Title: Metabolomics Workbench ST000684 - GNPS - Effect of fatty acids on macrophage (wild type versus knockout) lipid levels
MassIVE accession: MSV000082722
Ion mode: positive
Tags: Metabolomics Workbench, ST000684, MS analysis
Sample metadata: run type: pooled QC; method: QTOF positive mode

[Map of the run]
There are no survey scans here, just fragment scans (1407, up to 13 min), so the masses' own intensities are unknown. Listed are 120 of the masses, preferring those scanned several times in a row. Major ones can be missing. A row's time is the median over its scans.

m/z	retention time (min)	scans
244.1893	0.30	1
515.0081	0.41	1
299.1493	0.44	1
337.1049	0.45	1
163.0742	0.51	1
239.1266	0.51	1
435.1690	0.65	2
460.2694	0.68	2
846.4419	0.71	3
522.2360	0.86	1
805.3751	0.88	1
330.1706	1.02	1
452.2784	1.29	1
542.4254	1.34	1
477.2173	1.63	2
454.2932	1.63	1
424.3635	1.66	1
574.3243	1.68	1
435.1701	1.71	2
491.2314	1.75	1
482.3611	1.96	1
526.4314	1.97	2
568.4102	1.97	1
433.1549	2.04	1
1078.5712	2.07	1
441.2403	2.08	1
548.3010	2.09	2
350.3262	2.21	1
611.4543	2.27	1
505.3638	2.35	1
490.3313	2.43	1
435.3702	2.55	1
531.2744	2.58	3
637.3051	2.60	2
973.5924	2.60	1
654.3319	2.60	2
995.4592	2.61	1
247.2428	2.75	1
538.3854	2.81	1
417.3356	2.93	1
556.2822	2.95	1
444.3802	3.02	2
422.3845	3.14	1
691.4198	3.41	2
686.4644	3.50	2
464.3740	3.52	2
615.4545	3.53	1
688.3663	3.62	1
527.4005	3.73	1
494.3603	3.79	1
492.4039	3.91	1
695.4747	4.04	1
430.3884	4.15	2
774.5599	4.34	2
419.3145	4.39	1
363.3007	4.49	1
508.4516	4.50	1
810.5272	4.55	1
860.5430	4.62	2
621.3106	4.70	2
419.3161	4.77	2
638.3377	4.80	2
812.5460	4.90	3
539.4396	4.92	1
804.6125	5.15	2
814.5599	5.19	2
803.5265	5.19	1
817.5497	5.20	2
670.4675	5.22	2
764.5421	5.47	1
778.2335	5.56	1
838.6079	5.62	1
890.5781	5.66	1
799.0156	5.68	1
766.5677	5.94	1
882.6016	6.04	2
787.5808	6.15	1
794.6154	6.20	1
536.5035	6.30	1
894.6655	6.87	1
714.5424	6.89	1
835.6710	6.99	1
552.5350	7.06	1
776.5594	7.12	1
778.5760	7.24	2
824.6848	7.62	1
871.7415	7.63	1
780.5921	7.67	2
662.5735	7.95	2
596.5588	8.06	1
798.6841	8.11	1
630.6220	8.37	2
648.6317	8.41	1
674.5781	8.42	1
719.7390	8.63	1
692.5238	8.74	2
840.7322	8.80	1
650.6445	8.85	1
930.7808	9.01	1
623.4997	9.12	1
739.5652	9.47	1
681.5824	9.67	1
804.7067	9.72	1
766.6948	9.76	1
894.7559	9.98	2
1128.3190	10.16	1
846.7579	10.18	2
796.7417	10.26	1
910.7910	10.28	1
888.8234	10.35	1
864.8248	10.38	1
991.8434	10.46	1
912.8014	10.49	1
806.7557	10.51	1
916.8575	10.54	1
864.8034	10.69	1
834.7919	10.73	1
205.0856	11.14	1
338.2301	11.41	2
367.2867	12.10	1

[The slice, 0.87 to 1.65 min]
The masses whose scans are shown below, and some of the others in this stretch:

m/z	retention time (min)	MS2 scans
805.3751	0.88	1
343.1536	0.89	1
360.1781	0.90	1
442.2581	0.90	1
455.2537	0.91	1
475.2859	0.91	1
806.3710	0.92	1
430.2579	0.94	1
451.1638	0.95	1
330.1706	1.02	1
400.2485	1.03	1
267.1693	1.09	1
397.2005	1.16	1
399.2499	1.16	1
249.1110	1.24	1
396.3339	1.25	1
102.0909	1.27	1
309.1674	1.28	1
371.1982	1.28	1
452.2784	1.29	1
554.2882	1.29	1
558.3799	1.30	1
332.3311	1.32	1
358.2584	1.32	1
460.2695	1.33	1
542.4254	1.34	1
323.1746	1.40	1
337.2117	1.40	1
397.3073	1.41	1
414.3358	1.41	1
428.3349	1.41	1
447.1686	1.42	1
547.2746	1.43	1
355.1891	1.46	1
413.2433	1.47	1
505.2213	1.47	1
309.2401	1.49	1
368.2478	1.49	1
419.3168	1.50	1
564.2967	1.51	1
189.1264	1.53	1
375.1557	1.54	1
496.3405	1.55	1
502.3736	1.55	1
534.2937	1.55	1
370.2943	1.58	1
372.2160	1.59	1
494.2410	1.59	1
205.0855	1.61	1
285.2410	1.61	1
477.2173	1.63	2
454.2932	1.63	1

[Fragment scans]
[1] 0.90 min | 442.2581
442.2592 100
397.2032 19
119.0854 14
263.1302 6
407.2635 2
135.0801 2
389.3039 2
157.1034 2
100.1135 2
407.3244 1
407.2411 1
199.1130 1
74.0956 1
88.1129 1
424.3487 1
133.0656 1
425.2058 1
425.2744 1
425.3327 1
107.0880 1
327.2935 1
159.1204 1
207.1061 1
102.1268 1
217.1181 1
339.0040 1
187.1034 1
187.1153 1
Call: Fragments with one fitting formula: 119.0854 C9H11+, 88.1129 C5H14N+, 74.0956 C4H12N+. No formula scored well. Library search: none.

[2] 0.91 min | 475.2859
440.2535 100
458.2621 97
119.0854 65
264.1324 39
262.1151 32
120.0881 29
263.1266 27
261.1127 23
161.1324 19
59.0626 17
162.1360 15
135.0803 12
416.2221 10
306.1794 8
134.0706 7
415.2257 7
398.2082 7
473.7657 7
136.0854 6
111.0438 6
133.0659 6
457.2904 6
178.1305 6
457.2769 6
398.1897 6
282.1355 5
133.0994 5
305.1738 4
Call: Fragments with one fitting formula: 161.1324 C12H17+, 135.0803 C9H11O+, 134.0706 C7H8N3+, 119.0854 C9H11+. No formula scored well. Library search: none.

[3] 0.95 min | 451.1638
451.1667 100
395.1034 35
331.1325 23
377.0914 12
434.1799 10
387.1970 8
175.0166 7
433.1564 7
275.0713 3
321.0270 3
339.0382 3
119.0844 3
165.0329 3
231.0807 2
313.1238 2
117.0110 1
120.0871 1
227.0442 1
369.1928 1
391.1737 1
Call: Ranked ion formulas (unconfirmed): C28H23N2O4+ 0.28. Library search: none.

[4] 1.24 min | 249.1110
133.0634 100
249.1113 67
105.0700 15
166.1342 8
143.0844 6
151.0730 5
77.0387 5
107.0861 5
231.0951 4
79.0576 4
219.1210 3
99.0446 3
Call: Fragments with one fitting formula: 105.0700 C8H9+, 77.0387 C6H5+. No formula scored well. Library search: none.

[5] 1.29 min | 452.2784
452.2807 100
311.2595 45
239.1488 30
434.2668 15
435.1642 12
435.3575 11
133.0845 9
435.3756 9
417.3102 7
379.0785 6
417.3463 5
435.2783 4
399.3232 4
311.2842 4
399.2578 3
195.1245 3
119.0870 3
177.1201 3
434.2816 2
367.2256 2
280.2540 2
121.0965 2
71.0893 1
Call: lysophosphatidylethanolamine; LPE 16:1; C21H42NO7P; [M+H]+.
Peaks: 367.2256: C17H36O6P+; 434.2668: C21H41NO6P+; 452.2807: precursor

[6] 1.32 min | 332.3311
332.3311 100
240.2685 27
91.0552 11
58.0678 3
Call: [M]+ of C23H42N: Benzyl-dimethyl-tetradecylammonium, CCCCCCCCCCCCCC[N+](C)(C)Cc1ccccc1, or an isomer much like it. Class: Benzene and substituted derivatives.
Peaks: 240.2685: C16H34N+; 332.3311: precursor

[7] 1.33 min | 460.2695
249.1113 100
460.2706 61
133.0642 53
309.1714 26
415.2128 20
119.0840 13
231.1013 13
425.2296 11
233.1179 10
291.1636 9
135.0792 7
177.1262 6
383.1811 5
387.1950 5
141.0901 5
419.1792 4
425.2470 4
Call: Ion formula C26H38NO6+; adduct and structure open.
Peaks: 133.0642: C9H9O+; 141.0901: C8H13O2+; 177.1262: C12H17O+; 231.1013: C14H15O3+; 233.1179: C14H17O3+; 249.1113: C14H17O4+; 309.1714: C20H23NO2+•; 415.2128: C24H31O6+; 425.2296: C26H33O5+; 460.2706: precursor

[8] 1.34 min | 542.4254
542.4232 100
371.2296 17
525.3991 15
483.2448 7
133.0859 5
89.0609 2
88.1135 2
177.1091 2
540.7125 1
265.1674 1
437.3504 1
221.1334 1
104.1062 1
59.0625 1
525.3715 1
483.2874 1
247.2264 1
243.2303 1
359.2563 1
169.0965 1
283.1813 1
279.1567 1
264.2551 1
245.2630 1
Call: Neutral losses: NH3 to 525.3991. Fragments with one fitting formula: 133.0859 C6H13O3+, 104.1062 C5H14NO+. Commonly read as 133.0859 (polyethylene glycol unit), though other structures fit. No formula scored well. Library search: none.

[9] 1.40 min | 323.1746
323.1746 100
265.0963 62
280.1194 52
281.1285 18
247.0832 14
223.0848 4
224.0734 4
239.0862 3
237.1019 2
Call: Ranked ion formulas (unconfirmed): C20H23N2O2+ 0.20. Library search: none.

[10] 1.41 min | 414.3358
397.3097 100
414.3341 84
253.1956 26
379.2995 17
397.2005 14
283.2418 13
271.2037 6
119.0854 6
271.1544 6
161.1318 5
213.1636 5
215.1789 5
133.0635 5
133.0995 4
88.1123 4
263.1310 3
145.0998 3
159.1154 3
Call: Ion formula C27H44NO2+; adduct and structure open.
Peaks: 119.0854: C9H11+; 161.1318: C12H17+; 213.1636: C16H21+; 215.1789: C16H23+; 253.1956: C19H25+; 283.2418: C21H31+; 379.2995: C27H39O+; 397.3097: C27H41O2+; 414.3341: precursor

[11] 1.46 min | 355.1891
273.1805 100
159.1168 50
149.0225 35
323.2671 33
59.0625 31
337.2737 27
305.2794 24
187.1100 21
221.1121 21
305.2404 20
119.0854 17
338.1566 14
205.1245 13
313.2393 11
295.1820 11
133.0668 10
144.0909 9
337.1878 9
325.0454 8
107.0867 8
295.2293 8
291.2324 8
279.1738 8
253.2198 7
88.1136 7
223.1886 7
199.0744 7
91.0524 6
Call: Best ion formula, uncertain: C20H28NaO4+.

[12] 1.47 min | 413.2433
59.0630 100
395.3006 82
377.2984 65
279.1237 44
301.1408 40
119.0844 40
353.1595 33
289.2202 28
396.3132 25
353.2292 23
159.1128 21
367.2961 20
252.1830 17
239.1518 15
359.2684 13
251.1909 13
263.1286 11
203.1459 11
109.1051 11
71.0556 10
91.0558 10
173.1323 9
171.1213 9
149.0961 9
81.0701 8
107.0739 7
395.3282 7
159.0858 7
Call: Neutral losses: C6H10O5 to 251.1909. Fragments with one fitting formula: 173.1323 C13H17+, 159.1128 C7H15N2O2+, 149.0961 C10H13O+, 81.0701 C6H9+. No formula scored well. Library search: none.

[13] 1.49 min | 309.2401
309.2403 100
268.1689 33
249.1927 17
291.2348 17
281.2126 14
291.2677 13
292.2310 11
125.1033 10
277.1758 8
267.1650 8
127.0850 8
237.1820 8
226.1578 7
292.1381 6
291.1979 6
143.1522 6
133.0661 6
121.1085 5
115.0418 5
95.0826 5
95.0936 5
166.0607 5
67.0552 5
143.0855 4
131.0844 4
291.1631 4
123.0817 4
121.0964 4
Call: No formula scored well. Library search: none.

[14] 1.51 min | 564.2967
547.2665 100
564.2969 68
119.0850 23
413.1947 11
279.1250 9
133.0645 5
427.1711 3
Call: Best ion formula, uncertain: C33H42NO7+.
Peaks: 119.0850: C9H11+; 133.0645: C9H9O+; 413.1947: C24H29O6+; 547.2665: C33H39O7+; 564.2969: precursor

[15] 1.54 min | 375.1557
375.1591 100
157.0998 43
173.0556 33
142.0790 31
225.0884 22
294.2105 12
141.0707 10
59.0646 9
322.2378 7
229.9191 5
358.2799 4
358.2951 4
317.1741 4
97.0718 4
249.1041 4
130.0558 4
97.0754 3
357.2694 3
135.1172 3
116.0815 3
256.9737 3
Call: Fragments with one fitting formula: 173.0556 C6H9N2O4+, 135.1172 C10H15+, 116.0815 C4H10N3O+, 97.0754 C5H9N2+. No formula scored well. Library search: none.

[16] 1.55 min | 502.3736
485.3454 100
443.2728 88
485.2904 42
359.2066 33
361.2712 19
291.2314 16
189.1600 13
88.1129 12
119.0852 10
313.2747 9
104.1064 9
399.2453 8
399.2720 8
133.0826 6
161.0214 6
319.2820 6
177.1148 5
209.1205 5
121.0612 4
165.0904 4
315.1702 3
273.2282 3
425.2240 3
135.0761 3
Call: Best ion formula, uncertain: C27H52NO7+.

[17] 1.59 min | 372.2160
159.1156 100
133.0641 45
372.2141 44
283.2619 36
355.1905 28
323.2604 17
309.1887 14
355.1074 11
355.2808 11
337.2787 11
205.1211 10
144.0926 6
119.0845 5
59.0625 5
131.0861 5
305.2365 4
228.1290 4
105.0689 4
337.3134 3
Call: Ion formula C22H30NO4+; adduct and structure open.

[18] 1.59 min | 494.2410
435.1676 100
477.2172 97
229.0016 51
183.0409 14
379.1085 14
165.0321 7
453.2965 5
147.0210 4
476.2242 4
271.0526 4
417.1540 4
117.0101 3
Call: Neutral losses: C3H9N to 435.1676. Ranked ion formulas (unconfirmed): C27H36F3NO2P+ 0.14; C25H37ClN3O5+ 0.11. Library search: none.

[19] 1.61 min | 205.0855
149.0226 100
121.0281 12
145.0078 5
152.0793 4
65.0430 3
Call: [M+H-H2O]+ of C12H14O4; probably Monobutyl phthalate, CCCCOC(=O)c1ccccc1C(=O)O or a near isomer. Class: Benzene and substituted derivatives.
Possible structures for C12H14O4 [M+H-H2O]+ (probability): Monobutyl phthalate, CCCCOC(=O)c1ccccc1C(=O)O 38%; none of these 62%
Peaks: 121.0281: C7H5O2+; 149.0226: C8H5O3+

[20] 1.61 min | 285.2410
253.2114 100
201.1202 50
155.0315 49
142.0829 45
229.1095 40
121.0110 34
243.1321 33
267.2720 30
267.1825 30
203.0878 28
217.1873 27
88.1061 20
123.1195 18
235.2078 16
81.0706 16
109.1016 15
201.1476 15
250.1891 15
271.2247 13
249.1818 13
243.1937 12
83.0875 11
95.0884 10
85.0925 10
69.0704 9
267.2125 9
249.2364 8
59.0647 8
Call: Best ion formula, uncertain: C17H33O3+. This scan alone may not settle the call.

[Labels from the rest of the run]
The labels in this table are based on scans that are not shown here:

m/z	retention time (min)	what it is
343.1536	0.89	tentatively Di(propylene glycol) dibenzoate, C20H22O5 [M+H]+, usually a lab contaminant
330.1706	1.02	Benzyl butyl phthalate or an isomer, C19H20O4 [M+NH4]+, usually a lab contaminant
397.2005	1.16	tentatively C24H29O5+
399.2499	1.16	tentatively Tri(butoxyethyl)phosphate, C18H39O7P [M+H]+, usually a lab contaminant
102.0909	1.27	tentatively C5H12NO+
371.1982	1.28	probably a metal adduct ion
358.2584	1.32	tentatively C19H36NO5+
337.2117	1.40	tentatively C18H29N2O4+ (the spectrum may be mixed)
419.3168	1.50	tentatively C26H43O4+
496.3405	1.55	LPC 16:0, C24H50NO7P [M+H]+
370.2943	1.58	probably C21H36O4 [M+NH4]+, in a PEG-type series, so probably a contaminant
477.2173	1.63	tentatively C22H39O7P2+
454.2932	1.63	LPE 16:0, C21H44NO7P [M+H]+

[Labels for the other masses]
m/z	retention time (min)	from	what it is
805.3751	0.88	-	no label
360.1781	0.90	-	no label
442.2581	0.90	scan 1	no label
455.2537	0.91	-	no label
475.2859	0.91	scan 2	no label
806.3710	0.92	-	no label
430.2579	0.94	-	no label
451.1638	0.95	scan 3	no label
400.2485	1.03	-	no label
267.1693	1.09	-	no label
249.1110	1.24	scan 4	no label
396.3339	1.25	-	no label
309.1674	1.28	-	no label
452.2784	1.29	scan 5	LPE 16:1, C21H42NO7P [M+H]+
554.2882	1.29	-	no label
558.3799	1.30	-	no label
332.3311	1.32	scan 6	Benzyl-dimethyl-tetradecylammonium or an isomer, C23H42N [M]+, usually a lab contaminant
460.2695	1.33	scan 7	C26H38NO6+
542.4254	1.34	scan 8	no label
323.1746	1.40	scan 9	no label
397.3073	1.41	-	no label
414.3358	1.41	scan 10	C27H44NO2+
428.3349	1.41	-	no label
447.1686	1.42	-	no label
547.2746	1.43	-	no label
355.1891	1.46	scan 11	tentatively C20H28NaO4+
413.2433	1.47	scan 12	no label
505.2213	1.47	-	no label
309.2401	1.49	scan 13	no label
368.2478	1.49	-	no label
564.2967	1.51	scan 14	tentatively C33H42NO7+
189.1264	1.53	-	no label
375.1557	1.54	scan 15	no label
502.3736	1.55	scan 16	tentatively C27H52NO7+, in a PEG-type series, so probably a contaminant
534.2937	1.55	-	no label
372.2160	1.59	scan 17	probably C22H30NO4+
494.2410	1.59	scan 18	no label
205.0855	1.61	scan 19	likely Monobutyl phthalate or an isomer, C12H14O4 [M+H-H2O]+, usually a lab contaminant
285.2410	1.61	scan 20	tentatively C17H33O3+